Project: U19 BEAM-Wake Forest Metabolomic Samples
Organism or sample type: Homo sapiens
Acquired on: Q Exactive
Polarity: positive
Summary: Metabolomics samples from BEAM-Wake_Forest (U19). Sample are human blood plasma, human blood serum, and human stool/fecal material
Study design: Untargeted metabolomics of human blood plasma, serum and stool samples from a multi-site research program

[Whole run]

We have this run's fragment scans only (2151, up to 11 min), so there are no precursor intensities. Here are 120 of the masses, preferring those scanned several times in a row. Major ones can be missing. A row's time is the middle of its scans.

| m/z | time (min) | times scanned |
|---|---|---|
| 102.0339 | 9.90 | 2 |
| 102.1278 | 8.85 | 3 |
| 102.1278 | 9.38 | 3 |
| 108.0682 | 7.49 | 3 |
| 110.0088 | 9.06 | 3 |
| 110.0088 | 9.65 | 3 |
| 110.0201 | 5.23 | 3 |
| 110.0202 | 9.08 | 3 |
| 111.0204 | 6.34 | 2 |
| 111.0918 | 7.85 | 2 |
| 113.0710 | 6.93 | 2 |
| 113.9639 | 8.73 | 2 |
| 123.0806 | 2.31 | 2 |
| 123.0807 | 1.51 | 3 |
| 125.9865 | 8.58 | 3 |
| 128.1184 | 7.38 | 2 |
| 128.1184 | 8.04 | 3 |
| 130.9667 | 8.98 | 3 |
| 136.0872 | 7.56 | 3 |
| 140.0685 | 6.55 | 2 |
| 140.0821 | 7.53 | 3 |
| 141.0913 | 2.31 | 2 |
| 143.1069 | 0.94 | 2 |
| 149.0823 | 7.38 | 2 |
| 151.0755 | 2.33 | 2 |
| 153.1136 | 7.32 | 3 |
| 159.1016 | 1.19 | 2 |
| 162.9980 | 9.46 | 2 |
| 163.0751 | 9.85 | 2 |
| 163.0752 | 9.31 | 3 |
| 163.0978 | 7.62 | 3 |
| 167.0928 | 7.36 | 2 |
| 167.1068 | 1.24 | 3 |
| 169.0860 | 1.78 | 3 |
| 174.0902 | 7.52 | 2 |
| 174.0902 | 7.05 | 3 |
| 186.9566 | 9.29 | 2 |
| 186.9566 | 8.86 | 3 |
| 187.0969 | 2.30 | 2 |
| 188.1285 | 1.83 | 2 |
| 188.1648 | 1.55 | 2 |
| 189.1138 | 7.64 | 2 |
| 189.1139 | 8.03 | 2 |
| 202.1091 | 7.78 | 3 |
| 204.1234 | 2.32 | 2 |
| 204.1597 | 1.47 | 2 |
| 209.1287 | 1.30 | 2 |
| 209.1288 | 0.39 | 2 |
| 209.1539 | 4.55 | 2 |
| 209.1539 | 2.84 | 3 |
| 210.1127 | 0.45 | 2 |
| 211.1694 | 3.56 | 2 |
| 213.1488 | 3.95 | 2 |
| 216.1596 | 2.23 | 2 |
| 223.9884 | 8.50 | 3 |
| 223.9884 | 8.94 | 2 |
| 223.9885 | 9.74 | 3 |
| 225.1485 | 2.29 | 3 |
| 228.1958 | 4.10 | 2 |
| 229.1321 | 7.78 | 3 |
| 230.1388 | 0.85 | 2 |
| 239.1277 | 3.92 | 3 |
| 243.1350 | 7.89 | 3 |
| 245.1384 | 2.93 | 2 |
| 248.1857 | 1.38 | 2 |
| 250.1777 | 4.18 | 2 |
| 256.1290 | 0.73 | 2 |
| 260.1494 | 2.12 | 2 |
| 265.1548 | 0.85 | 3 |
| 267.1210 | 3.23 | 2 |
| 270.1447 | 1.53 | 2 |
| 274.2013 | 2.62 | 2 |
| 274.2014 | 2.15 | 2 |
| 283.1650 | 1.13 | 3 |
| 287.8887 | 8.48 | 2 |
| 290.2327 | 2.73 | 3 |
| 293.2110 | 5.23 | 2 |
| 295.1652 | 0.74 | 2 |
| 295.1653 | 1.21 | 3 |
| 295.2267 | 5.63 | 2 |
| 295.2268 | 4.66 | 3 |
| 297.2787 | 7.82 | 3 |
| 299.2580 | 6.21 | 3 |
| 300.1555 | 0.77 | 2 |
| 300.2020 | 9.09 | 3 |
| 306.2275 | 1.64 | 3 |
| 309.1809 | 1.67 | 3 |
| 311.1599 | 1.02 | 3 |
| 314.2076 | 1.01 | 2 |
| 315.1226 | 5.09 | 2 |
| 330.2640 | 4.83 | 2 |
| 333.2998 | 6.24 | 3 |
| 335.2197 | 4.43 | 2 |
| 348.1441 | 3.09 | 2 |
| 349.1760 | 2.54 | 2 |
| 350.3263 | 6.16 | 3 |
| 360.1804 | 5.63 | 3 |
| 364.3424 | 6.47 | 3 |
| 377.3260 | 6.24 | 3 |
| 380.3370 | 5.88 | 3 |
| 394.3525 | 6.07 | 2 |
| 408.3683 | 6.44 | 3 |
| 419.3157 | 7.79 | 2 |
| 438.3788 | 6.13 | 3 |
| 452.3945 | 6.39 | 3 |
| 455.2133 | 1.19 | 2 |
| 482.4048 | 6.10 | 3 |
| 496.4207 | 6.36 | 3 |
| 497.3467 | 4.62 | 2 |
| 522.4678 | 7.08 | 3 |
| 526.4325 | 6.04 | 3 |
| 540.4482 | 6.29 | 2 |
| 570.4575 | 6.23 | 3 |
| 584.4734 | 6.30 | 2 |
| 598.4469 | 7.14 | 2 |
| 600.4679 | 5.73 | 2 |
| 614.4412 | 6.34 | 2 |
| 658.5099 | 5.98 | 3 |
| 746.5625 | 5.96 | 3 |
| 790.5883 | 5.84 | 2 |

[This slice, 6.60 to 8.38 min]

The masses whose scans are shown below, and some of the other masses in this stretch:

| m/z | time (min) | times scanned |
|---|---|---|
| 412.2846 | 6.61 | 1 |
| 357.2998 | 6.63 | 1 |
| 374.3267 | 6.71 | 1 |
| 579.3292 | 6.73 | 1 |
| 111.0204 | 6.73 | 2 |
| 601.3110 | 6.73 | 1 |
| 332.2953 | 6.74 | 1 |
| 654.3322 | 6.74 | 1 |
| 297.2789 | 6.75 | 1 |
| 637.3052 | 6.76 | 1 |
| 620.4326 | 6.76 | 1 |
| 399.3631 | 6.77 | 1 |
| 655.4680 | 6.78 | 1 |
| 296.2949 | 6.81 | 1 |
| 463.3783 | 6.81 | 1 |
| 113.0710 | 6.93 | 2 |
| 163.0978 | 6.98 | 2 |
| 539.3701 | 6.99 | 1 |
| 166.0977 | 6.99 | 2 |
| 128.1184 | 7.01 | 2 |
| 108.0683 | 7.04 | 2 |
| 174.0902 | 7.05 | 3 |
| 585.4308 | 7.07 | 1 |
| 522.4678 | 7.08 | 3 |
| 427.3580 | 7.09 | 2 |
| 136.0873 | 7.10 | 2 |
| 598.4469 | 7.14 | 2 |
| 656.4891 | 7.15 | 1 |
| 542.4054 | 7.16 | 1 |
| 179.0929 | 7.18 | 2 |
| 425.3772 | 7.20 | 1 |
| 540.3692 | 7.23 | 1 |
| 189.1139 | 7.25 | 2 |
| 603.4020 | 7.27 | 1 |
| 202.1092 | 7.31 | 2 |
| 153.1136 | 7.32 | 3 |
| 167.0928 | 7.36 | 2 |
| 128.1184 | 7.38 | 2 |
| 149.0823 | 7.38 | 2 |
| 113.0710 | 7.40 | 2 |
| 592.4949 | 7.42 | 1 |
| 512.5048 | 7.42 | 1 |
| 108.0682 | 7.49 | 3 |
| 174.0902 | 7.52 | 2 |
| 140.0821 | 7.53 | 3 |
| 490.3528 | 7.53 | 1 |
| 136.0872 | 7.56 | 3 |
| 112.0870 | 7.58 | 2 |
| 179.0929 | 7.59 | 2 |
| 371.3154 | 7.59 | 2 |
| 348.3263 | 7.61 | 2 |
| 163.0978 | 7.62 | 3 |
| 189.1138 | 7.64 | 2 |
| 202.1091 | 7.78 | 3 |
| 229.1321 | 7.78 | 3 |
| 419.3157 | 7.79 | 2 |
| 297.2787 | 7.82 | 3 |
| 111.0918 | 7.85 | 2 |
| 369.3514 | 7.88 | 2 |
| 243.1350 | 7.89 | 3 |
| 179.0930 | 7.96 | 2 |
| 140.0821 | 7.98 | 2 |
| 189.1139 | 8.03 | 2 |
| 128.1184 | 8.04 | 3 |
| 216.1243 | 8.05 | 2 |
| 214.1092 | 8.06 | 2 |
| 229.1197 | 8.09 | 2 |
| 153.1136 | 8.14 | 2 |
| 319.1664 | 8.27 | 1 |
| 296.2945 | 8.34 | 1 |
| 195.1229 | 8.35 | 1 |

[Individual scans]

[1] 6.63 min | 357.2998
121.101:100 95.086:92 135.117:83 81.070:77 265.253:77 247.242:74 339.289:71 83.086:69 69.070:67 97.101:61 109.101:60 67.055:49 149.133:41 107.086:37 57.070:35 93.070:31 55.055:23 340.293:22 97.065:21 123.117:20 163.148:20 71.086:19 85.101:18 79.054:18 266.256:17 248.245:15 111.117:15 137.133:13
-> [M+H]+ of MG 18:1, C21H40O4.
Fragment ions:
  55.055: C4H7+
  57.070: C4H9+
  67.055: C5H7+
  69.070: C5H9+
  71.086: C5H11+
  79.054: C6H7+
  81.070: C6H9+
  83.086: C6H11+
  85.101: C6H13+
  93.070: C7H9+
  95.086: C7H11+
  97.065: C6H9O+
  97.101: C7H13+
  107.086: C8H11+
  109.101: C8H13+
  111.117: C8H15+
  121.101: C9H13+
  123.117: C9H15+
  135.117: C10H15+
  137.133: C10H17+
  149.133: C11H17+
  163.148: C12H19+
  247.242: C18H31+
  265.253: C18H33O+ (loss of C3H8O3)
  339.289: C21H39O3+ (loss of H2O)

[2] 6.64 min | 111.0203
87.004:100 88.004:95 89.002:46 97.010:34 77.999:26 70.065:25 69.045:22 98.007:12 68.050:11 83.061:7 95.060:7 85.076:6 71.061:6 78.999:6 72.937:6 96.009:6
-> No confident formula. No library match.

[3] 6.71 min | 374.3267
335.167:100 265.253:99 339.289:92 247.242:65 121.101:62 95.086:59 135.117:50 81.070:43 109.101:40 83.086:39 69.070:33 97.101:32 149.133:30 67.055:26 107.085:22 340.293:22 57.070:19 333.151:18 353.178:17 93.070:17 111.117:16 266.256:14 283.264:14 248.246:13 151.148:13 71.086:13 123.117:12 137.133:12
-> Appears at about the same time as scan 1, and the two masses fit one molecule, C21H40O4, as [M+H]+ there and [M+NH4]+ here. The ion is then C21H44NO4+.
Fragment ions:
  57.070: C4H9+
  67.055: C5H7+
  69.070: C5H9+
  71.086: C5H11+
  81.070: C6H9+
  83.086: C6H11+
  93.070: C7H9+
  95.086: C7H11+
  97.101: C7H13+
  107.085: C8H11+
  109.101: C8H13+
  111.117: C8H15+
  121.101: C9H13+
  123.117: C9H15+
  135.117: C10H15+
  137.133: C10H17+
  149.133: C11H17+
  151.148: C11H19+
  247.242: C18H31+
  265.253: C18H33O+
  283.264: C18H35O2+ (loss of C3H9NO2)
  339.289: C21H39O3+ (loss of H2O + NH3)

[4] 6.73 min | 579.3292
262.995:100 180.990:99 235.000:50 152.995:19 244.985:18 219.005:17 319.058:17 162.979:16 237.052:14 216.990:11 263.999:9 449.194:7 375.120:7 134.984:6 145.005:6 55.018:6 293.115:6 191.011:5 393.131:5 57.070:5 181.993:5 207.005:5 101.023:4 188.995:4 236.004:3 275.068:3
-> C28H52O10P+; most likely C28H51O10P as [M+H]+. No structure assigned.
Fragment ions:
  55.018: C3H3O+
  57.070: C4H9+
  134.984: C3H4O4P+
  145.005: C5H6O3P+
  152.995: C3H6O5P+
  162.979: C4H4O5P+
  180.990: C4H6O6P+
  191.011: C6H8O5P+
  207.005: C6H8O6P+
  216.990: C7H6O6P+
  219.005: C7H8O6P+
  235.000: C7H8O7P+
  237.052: C8H14O6P+
  244.985: C8H6O7P+
  262.995: C8H8O8P+
  293.115: C12H22O6P+
  393.131: C16H26O9P+ (loss of C12H26O)
  449.194: C20H34O9P+ (loss of C8H18O)
Candidates for C28H51O10P [M+H]+, with the chance of each:
  CCCCOC(=O)CC(C(=O)OCCCC)P(=O)(OCCCC)C(CC(=O)OCCCC)C(=O)OCCCC (in silico) (0.18)
  not listed (0.82)

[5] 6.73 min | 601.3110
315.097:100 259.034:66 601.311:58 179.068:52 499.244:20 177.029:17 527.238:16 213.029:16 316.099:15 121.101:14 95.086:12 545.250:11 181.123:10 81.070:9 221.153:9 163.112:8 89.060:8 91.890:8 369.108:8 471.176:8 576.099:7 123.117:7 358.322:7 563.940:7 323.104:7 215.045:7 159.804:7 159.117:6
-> Comes out with scan 4, and the two masses fit one molecule, C28H51O10P, as [M+H]+ there and [M+Na]+ here. So this ion is probably C28H51NaO10P+.
Fragment ions:
  81.070: C6H9+
  89.060: C4H9O2+
  95.086: C7H11+
  121.101: C9H13+
  123.117: C9H15+
  159.117: C12H15+
  163.112: C11H15O+
  177.029: C4H11NaO4P+
  179.068: C8H12NaO3+
  181.123: C11H17O2+
  213.029: C7H11NaO4P+
  215.045: C7H13NaO4P+
  221.153: C14H21O2+
  259.034: C8H13NaO6P+
  315.097: C12H21NaO6P+
  369.108: C15H23NaO7P+
  471.176: C20H33NaO9P+ (loss of C8H18O)
  499.244: C23H41NaO8P+ (loss of C5H10O2)
  527.238: C24H41NaO9P+ (loss of C4H10O)
  545.250: C24H43NaO10P+ (loss of C4H8)
  601.311: C28H51NaO10P+ precursor

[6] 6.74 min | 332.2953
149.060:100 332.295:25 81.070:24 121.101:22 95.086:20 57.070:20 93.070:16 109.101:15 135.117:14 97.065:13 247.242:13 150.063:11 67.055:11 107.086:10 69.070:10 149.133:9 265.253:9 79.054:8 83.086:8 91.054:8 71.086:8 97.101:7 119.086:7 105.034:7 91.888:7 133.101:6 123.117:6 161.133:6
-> Composition C22H38NO+; not identified further.
Fragment ions:
  57.070: C4H9+
  67.055: C5H7+
  69.070: C5H9+
  71.086: C5H11+
  79.054: C6H7+
  81.070: C6H9+
  83.086: C6H11+
  91.054: C7H7+
  93.070: C7H9+
  95.086: C7H11+
  97.065: C6H9O+
  97.101: C7H13+
  105.034: C7H5O+
  107.086: C8H11+
  109.101: C8H13+
  119.086: C9H11+
  121.101: C9H13+
  123.117: C9H15+
  133.101: C10H13+ (loss of C12H25NO)
  135.117: C10H15+ (loss of C12H23NO)
  149.133: C11H17+ (loss of C11H21NO)
  161.133: C12H17+ (loss of C10H21NO)
  247.242: C18H31+ (loss of C4H7NO)
  265.253: C18H33O+ (loss of C4H5N)
  332.295: C22H38NO+ precursor

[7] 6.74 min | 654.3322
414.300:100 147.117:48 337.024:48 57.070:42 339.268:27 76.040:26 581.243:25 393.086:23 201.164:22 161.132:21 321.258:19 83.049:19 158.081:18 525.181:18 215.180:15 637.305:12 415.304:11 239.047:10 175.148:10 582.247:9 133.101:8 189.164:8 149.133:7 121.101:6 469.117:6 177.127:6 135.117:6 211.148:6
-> Best ion formula, uncertain: C33H54NO8P2+.
Fragment ions:
  57.070: C4H9+
  83.049: C5H7O+
  121.101: C9H13+
  133.101: C10H13+
  135.117: C10H15+
  147.117: C11H15+
  149.133: C11H17+
  158.081: C7H12NO3+
  161.132: C12H17+
  175.148: C13H19+
  177.127: C12H17O+
  189.164: C14H21+
  201.164: C15H21+
  211.148: C16H19+
  215.180: C16H23+
  239.047: C11H12O4P+
  321.258: C24H33+
  337.024: C11H15O8P2+
  339.268: C24H35O+
  393.086: C15H23O8P2+
  414.300: C26H40NO3+
  469.117: C21H27O8P2+ (loss of C12H27N)
  525.181: C25H35O8P2+ (loss of C8H19N)
  581.243: C29H43O8P2+ (loss of C4H11N)
  637.305: C33H51O8P2+ (loss of NH3)

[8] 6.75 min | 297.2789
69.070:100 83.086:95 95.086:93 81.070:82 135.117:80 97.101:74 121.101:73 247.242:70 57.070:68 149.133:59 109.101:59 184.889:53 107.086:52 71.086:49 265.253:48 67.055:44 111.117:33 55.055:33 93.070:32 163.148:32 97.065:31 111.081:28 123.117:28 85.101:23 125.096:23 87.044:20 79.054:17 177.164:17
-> Tentatively the lipid FA 18:1 methyl ester (C19H36O2, [M+H]+).
Fragment ions:
  55.055: C4H7+
  57.070: C4H9+
  67.055: C5H7+
  69.070: C5H9+
  71.086: C5H11+
  79.054: C6H7+
  81.070: C6H9+
  83.086: C6H11+
  85.101: C6H13+
  87.044: C4H7O2+
  93.070: C7H9+
  95.086: C7H11+
  97.065: C6H9O+
  97.101: C7H13+
  107.086: C8H11+
  109.101: C8H13+ (loss of C11H24O2)
  111.081: C7H11O+ (loss of C12H26O)
  111.117: C8H15+ (loss of C11H22O2)
  121.101: C9H13+
  123.117: C9H15+ (loss of C10H22O2)
  125.096: C8H13O+ (loss of C11H24O)
  135.117: C10H15+
  149.133: C11H17+
  163.148: C12H19+
  247.242: C18H31+
  265.253: C18H33O+ (loss of CH4O)

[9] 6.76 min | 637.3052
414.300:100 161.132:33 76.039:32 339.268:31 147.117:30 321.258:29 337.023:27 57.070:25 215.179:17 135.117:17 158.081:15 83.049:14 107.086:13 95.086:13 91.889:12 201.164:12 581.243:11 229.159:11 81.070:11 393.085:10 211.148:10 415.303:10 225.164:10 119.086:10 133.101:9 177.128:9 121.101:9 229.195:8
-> Best ion formula, uncertain: C33H51O8P2+. This ion alone may not settle the call.
Fragment ions:
  57.070: C4H9+
  81.070: C6H9+
  83.049: C5H7O+
  95.086: C7H11+
  107.086: C8H11+
  119.086: C9H11+
  121.101: C9H13+
  133.101: C10H13+
  135.117: C10H15+
  147.117: C11H15+
  161.132: C12H17+
  177.128: C12H17O+
  201.164: C15H21+
  211.148: C16H19+
  215.179: C16H23+
  225.164: C17H21+
  229.159: C16H21O+
  229.195: C17H25+
  321.258: C24H33+
  337.023: C11H15O8P2+
  339.268: C24H35O+
  393.085: C15H23O8P2+
  581.243: C29H43O8P2+ (loss of C4H8)

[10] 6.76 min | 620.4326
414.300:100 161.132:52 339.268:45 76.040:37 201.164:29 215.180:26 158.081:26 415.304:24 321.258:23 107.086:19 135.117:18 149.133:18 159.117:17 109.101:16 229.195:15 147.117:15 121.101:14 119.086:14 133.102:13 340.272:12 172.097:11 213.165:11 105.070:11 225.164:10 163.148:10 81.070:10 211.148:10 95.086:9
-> Best ion formula, uncertain: C39H58NO5+.
Fragment ions:
  76.040: C2H6NO2+
  81.070: C6H9+
  95.086: C7H11+
  105.070: C8H9+
  107.086: C8H11+
  109.101: C8H13+
  119.086: C9H11+
  121.101: C9H13+
  133.102: C10H13+
  135.117: C10H15+
  147.117: C11H15+
  149.133: C11H17+
  158.081: C7H12NO3+
  159.117: C12H15+
  161.132: C12H17+
  163.148: C12H19+
  172.097: C8H14NO3+
  201.164: C15H21+
  211.148: C16H19+
  213.165: C16H21+
  215.180: C16H23+
  225.164: C17H21+
  229.195: C17H25+
  321.258: C24H33+
  339.268: C24H35O+
  414.300: C26H40NO3+

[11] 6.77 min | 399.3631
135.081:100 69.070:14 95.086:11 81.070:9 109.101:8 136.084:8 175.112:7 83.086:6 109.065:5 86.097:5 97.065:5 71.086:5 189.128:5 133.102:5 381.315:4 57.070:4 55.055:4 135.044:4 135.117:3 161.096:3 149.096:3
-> Formula candidates: C28H47O+, score 0.53. If C28H47O+: peaks explained: 189.128 C13H17O+, 175.112 C12H15O+, 135.081 C9H11O+, 133.102 C10H13+, 109.101 C8H13+, 109.065 C7H9O+, 97.065 C6H9O+, 95.086 C7H11+, 83.086 C6H11+, 81.070 C6H9+, 71.086 C5H11+, 69.070 C5H9+, 57.070 C4H9+, 55.055 C4H7+. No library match.

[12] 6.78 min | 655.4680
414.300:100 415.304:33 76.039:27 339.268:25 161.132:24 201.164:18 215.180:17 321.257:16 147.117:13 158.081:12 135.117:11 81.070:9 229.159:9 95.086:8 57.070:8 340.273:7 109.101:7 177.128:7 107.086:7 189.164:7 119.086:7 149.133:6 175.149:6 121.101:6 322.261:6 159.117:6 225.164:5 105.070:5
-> C39H63N2O6+; most likely C39H59NO6 as [M+NH4]+. No structure assigned. Likely class: Steroids and steroid derivatives.
Fragment ions:
  57.070: C4H9+
  76.039: C2H6NO2+
  81.070: C6H9+
  95.086: C7H11+
  105.070: C8H9+
  107.086: C8H11+
  109.101: C8H13+
  119.086: C9H11+
  121.101: C9H13+
  135.117: C10H15+
  147.117: C11H15+
  149.133: C11H17+
  158.081: C7H12NO3+
  159.117: C12H15+
  161.132: C12H17+
  175.149: C13H19+
  177.128: C12H17O+
  189.164: C14H21+
  201.164: C15H21+
  215.180: C16H23+
  225.164: C17H21+
  229.159: C16H21O+
  321.257: C24H33+
  339.268: C24H35O+
  414.300: C26H40NO3+
Candidates for C39H59NO6 [M+NH4]+, with the chance of each:
  CC(C)Cc1ccc(C(C)C(=O)OC2CCC3(C)C(C2)CC(O)C2C3CCC3(C)C(C(C)CCC(=O)NCC(=O)O)CCC23)cc1 (in silico) (0.10)
  CC(C)Cc1ccc(C(C)C(=O)OC2CC3CC(O)CCC3(C)C3CCC4(C)C(C(C)CCC(=O)NCC(=O)O)CCC4C23)cc1 (in silico) (0.04)
  not listed (0.86)

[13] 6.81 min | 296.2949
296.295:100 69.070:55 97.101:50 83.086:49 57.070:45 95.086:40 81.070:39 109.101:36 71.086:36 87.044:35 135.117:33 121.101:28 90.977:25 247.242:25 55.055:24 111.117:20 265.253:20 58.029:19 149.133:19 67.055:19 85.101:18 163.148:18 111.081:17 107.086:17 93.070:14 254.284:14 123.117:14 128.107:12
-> Composition C19H38NO+; not identified further. Likely class: Fatty Acyls.
Fragment ions:
  55.055: C4H7+
  57.070: C4H9+
  58.029: C2H4NO+
  67.055: C5H7+
  69.070: C5H9+
  71.086: C5H11+
  81.070: C6H9+
  83.086: C6H11+
  85.101: C6H13+
  93.070: C7H9+
  95.086: C7H11+
  97.101: C7H13+ (loss of C12H25NO)
  107.086: C8H11+
  109.101: C8H13+ (loss of C11H25NO)
  111.081: C7H11O+ (loss of C12H27N)
  111.117: C8H15+ (loss of C11H23NO)
  121.101: C9H13+
  123.117: C9H15+ (loss of C10H23NO)
  128.107: C7H14NO+ (loss of C12H24)
  135.117: C10H15+
  149.133: C11H17+
  247.242: C18H31+
  254.284: C17H36N+ (loss of C2H2O)
  265.253: C18H33O+ (loss of CH5N)
  296.295: C19H38NO+ precursor

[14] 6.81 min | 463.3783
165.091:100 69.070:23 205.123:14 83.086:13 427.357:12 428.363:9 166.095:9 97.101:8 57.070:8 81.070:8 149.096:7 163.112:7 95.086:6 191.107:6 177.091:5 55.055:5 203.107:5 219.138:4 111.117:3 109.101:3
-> Tentatively Cc1c(C)c2c(c(C)c1O)CCC(C)(CCCC(C)CCCC(C)(O)CCCC(C)(C)O)O2 or a related isomer (C29H50O4, [M+H]+). Likely class: Prenol lipids.
Fragment ions:
  55.055: C4H7+
  57.070: C4H9+
  69.070: C5H9+
  81.070: C6H9+
  83.086: C6H11+
  95.086: C7H11+
  97.101: C7H13+
  149.096: C10H13O+
  163.112: C11H15O+
  165.091: C10H13O2+
  177.091: C11H13O2+
  191.107: C12H15O2+
  203.107: C13H15O2+
  205.123: C13H17O2+
  219.138: C14H19O2+
  427.357: C29H47O2+ (loss of 2 H2O)
Candidates for C29H50O4 [M+H]+, with the chance of each:
  Cc1c(C)c2c(c(C)c1O)CCC(C)(CCCC(C)CCCC(C)(O)CCCC(C)(C)O)O2 (0.15)
  Cc1c(C)c2c(c(C)c1O)CCC(C)(CCCC(C)CC(O)CC(C)CCCC(C)(C)O)O2 (0.05)
  not listed (0.80)

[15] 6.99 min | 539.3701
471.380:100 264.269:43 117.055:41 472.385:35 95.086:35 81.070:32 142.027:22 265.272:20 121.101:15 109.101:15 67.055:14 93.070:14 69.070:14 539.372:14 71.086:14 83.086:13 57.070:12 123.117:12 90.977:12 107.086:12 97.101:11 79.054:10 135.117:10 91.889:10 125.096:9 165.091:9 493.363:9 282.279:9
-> Composition C32H52NaO5+; not identified further. This ion alone may not settle the call.
Fragment ions:
  57.070: C4H9+
  67.055: C5H7+
  69.070: C5H9+
  71.086: C5H11+
  79.054: C6H7+
  81.070: C6H9+
  83.086: C6H11+
  93.070: C7H9+
  95.086: C7H11+
  97.101: C7H13+
  107.086: C8H11+
  109.101: C8H13+
  117.055: C5H9O3+
  121.101: C9H13+
  123.117: C9H15+
  125.096: C8H13O+
  135.117: C10H15+
  142.027: C6H6O4+•
  165.091: C10H13O2+
  539.372: C32H52NaO5+ precursor

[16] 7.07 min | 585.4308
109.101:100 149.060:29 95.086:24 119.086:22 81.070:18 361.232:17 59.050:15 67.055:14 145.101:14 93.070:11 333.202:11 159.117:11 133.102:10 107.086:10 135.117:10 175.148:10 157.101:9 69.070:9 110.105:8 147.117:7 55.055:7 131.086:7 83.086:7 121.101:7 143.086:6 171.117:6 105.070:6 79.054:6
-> C40H57O3+; most likely C40H56O3 as [M+H]+. No structure assigned. Likely class: Prenol lipids.
Fragment ions:
  55.055: C4H7+
  59.050: C3H7O+
  67.055: C5H7+
  69.070: C5H9+
  79.054: C6H7+
  81.070: C6H9+
  83.086: C6H11+
  93.070: C7H9+
  95.086: C7H11+
  105.070: C8H9+
  107.086: C8H11+
  109.101: C8H13+
  119.086: C9H11+
  121.101: C9H13+
  131.086: C10H11+
  133.102: C10H13+
  135.117: C10H15+
  143.086: C11H11+
  145.101: C11H13+
  147.117: C11H15+
  149.060: C9H9O2+
  157.101: C12H13+
  159.117: C12H15+
  171.117: C13H15+
  175.148: C13H19+
Candidates for C40H56O3 [M+H]+, with the chance of each:
  capsanthin, CC(C=CC=C(C)C=CC(=O)C1(C)CC(O)CC1(C)C)=CC=CC=C(C)C=CC=C(C)C=CC1=C(C)CC(O)CC1(C)C (0.27)
  CC(=O)CCCC(C)(C)C(=O)C=CC(C)=CC=CC(C)=CC=CC=C(C)C=CC=C(C)C=CC12OC1(C)CCCC2(C)C (0.14)
  Antheraxanthin, CC(C=CC=C(C)C=CC1=C(C)CC(O)CC1(C)C)=CC=CC=C(C)C=CC=C(C)C=CC12OC1(C)CC(O)CC2(C)C (0.06)
  not listed (0.53)

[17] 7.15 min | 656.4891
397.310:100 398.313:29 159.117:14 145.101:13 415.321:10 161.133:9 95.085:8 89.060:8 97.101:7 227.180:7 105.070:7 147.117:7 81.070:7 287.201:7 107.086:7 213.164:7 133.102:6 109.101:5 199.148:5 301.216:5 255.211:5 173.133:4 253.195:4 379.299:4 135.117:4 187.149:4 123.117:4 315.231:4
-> Best ion formula, uncertain: C40H66NO6+.
Fragment ions:
  81.070: C6H9+
  95.085: C7H11+
  97.101: C7H13+
  105.070: C8H9+
  107.086: C8H11+
  109.101: C8H13+
  133.102: C10H13+
  145.101: C11H13+
  147.117: C11H15+
  159.117: C12H15+
  161.133: C12H17+
  173.133: C13H17+
  199.148: C15H19+
  213.164: C16H21+
  227.180: C17H23+
  253.195: C19H25+
  255.211: C19H27+
  287.201: C19H27O2+
  301.216: C20H29O2+
  379.299: C27H39O+
  397.310: C27H41O2+
  415.321: C27H43O3+

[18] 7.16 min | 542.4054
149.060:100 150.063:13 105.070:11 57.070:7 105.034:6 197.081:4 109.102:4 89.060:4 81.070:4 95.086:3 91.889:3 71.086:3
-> Tentatively CCCCCCCCCCCCCOCCOCCOCCOCCOCCOC(=O)c1ccccc1 or a related isomer (C30H52O7, [M+NH4]+). Likely class: Benzene and substituted derivatives.
Fragment ions:
  57.070: C4H9+
  105.034: C7H5O+
  105.070: C8H9+
  109.102: C8H13+
  149.060: C9H9O2+
  197.081: C10H13O4+

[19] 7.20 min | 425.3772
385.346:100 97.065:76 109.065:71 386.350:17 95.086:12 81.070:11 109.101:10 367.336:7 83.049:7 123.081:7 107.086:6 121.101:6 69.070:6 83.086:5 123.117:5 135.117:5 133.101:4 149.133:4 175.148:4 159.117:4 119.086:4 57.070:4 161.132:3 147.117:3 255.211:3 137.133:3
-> C30H49O+; most likely C30H48O as [M+H]+. No structure assigned. Likely class: Steroids and steroid derivatives.
Fragment ions:
  69.070: C5H9+
  81.070: C6H9+
  83.049: C5H7O+
  83.086: C6H11+
  95.086: C7H11+
  97.065: C6H9O+
  107.086: C8H11+
  109.065: C7H9O+
  109.101: C8H13+
  121.101: C9H13+
  123.081: C8H11O+
  123.117: C9H15+
  133.101: C10H13+
  135.117: C10H15+
  149.133: C11H17+
  367.336: C27H43+ (loss of C3H6O)
  385.346: C27H45O+ (loss of C3H4)

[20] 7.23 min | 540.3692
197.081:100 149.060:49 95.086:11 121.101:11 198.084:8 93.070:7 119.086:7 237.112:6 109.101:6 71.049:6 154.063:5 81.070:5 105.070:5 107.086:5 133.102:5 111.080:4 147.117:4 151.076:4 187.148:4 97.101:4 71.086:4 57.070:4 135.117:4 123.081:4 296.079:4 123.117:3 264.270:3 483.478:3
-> Formula candidates: C33H50NO5+, score 0.68. If C33H50NO5+: fragments: 237.112 C13H17O4+, 197.081 C10H13O4+, 187.148 C14H19+, 151.076 C9H11O2+, 149.060 C9H9O2+, 147.117 C11H15+, 133.102 C10H13+, 121.101 C9H13+, 119.086 C9H11+, 111.080 C7H11O+, 109.101 C8H13+, 107.086 C8H11+, 105.070 C8H9+, 95.086 C7H11+, 93.070 C7H9+, 81.070 C6H9+, 71.049 C4H7O+. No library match.

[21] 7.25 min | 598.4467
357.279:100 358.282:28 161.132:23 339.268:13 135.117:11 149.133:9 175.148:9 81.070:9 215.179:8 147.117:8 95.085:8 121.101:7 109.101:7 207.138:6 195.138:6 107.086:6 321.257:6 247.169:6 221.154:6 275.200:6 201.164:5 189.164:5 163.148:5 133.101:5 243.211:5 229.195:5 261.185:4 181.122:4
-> C37H60NO5+; most likely C37H56O5 as [M+NH4]+. No structure assigned.
Fragment ions:
  81.070: C6H9+
  95.085: C7H11+
  107.086: C8H11+
  109.101: C8H13+
  121.101: C9H13+
  133.101: C10H13+
  135.117: C10H15+
  147.117: C11H15+
  149.133: C11H17+
  161.132: C12H17+
  163.148: C12H19+
  175.148: C13H19+
  181.122: C11H17O2+
  189.164: C14H21+
  195.138: C12H19O2+
  201.164: C15H21+
  207.138: C13H19O2+
  215.179: C16H23+
  221.154: C14H21O2+
  229.195: C17H25+
  243.211: C18H27+
  247.169: C16H23O2+
  261.185: C17H25O2+
  275.200: C18H27O2+
  321.257: C24H33+
  339.268: C24H35O+
  357.279: C24H37O2+

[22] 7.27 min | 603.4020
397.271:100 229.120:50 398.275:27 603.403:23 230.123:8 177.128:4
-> Best ion formula, uncertain: C37H56NaO5+.
Fragment ions:
  229.120: C13H18NaO2+
  397.271: C24H38NaO3+
  603.403: C37H56NaO5+ precursor

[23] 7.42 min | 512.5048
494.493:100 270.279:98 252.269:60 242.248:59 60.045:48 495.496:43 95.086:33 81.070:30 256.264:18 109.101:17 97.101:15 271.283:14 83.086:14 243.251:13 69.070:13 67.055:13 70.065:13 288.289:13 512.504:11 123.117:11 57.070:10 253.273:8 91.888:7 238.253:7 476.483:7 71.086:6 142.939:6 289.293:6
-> C32H66NO3+; most likely C32H65NO3 as [M+H]+. No structure assigned. Likely class: Sphingolipids.
Fragment ions:
  57.070: C4H9+
  60.045: C2H6NO+
  67.055: C5H7+
  69.070: C5H9+
  70.065: C4H8N+
  71.086: C5H11+
  81.070: C6H9+
  83.086: C6H11+
  95.086: C7H11+
  97.101: C7H13+
  109.101: C8H13+
  123.117: C9H15+
  238.253: C16H32N+
  242.248: C15H32NO+
  252.269: C17H34N+
  256.264: C16H34NO+
  270.279: C17H36NO+
  288.289: C17H38NO2+
  476.483: C32H62NO+ (loss of 2 H2O)
  494.493: C32H64NO2+ (loss of H2O)
  512.504: C32H66NO3+ precursor

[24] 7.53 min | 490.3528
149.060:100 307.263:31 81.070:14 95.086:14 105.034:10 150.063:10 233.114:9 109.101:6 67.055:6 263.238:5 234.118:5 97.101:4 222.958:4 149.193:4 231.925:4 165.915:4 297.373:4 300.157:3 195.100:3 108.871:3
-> C29H48NO5+; most likely C29H44O5 as [M+NH4]+. No structure assigned.
Fragment ions:
  67.055: C5H7+
  81.070: C6H9+
  95.086: C7H11+
  97.101: C7H13+
  105.034: C7H5O+
  109.101: C8H13+
  149.060: C9H9O2+
  307.263: C20H35O2+ (loss of C9H13NO3)
Candidates for C29H44O5 [M+NH4]+, with the chance of each:
  CCCCCC=CCC=CCCCCCCCC(=O)OCCOCCOC(=O)c1ccccc1 (in silico) (0.18)
  not listed (0.82)

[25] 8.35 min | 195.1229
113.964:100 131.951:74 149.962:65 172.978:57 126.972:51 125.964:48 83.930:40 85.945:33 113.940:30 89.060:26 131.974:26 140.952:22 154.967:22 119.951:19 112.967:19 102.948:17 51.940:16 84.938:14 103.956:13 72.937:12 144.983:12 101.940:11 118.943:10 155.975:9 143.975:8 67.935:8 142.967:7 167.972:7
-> Reads as inorganic or metal-containing ion.

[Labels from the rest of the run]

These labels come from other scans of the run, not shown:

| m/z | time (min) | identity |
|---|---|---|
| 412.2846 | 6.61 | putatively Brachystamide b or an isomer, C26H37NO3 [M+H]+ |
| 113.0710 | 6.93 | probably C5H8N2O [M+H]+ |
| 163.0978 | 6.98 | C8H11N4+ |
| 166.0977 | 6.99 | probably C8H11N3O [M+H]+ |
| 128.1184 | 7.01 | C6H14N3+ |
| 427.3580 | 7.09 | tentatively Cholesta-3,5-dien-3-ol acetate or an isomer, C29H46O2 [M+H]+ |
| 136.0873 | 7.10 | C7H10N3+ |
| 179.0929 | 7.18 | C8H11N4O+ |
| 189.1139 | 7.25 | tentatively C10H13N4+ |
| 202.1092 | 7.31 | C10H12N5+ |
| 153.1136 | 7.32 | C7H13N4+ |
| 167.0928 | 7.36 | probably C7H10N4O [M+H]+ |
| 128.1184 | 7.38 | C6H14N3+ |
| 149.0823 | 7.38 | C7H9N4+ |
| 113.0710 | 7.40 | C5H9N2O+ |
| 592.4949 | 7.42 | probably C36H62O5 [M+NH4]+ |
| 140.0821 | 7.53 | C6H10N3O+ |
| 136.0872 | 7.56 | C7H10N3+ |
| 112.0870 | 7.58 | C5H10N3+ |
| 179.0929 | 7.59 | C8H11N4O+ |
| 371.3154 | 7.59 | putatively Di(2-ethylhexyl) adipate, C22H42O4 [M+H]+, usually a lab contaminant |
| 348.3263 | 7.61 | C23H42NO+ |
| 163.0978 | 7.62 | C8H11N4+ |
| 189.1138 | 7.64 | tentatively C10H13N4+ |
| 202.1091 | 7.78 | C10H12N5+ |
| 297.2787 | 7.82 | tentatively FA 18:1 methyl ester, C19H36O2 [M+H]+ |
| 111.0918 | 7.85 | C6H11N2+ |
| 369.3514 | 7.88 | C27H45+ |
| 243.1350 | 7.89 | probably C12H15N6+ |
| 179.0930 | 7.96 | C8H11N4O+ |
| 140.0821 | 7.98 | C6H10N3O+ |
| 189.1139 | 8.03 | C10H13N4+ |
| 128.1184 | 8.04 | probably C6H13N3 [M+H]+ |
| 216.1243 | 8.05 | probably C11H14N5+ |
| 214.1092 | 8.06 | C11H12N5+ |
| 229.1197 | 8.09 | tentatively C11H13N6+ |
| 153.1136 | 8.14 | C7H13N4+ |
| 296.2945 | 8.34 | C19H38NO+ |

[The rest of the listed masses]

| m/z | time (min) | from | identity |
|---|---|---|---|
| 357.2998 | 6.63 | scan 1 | MG 18:1, C21H40O4 [M+H]+ |
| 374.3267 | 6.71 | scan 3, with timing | probably [M+NH4]+ of the molecule that gives 357.2998 (MG 18:1) |
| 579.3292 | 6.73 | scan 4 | probably C28H51O10P [M+H]+ |
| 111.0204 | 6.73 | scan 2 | unassigned |
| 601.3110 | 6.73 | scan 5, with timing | probably [M+Na]+ of the molecule that gives 579.3292 (C28H51O10P) |
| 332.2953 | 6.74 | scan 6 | C22H38NO+ |
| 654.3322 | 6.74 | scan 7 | tentatively C33H54NO8P2+ |
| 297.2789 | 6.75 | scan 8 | tentatively FA 18:1 methyl ester, C19H36O2 [M+H]+ |
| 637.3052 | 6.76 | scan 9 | tentatively C33H51O8P2+ |
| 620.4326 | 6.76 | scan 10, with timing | probably [M+H-H2O]+ of the molecule that gives 655.4680 (C39H59NO6) |
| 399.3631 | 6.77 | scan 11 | unassigned |
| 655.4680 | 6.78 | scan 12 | probably C39H59NO6 [M+NH4]+ |
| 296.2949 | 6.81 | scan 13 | C19H38NO+ |
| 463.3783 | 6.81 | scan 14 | tentatively Cc1c(C)c2c(c(C)c1O)CCC(C)(CCCC(C)CCCC(C)(O)CCCC(C)(C)O)O2 or an isomer, C29H50O4 [M+H]+ |
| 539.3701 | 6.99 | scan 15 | probably C32H52NaO5+ |
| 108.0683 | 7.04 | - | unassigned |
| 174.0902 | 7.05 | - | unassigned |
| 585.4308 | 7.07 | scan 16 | probably C40H56O3 [M+H]+ |
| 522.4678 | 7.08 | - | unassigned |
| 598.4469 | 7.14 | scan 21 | probably C37H56O5 [M+NH4]+ |
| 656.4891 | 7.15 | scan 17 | tentatively C40H66NO6+ |
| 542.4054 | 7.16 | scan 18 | tentatively CCCCCCCCCCCCCOCCOCCOCCOCCOCCOC(=O)c1ccccc1 or an isomer, C30H52O7 [M+NH4]+, usually a lab contaminant |
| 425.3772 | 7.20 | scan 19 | probably C30H48O [M+H]+ |
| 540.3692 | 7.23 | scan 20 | unassigned |
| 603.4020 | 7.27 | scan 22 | tentatively C37H56NaO5+ |
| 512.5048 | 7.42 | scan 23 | probably C32H65NO3 [M+H]+ |
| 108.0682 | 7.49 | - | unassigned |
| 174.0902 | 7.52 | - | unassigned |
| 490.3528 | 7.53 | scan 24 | probably C29H44O5 [M+NH4]+ |
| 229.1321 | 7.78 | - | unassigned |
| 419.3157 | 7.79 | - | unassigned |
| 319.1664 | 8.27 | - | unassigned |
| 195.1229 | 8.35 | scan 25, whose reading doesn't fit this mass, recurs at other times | unassigned (perhaps background, or a peak's tail) |

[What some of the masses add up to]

- At 6.63 min, 2 masses probably come from one molecule, MG 18:1 (C21H40O4): 357.2998 [M+H]+ and 374.3267 [M+NH4]+.
- At 6.73 min, 2 masses probably come from one molecule, C28H51O10P: 579.3292 [M+H]+ and 601.3110 [M+Na]+.
- At 6.78 min, 2 masses probably come from one molecule, C39H59NO6: 655.4680 [M+NH4]+ and 620.4326 [M+H-H2O]+.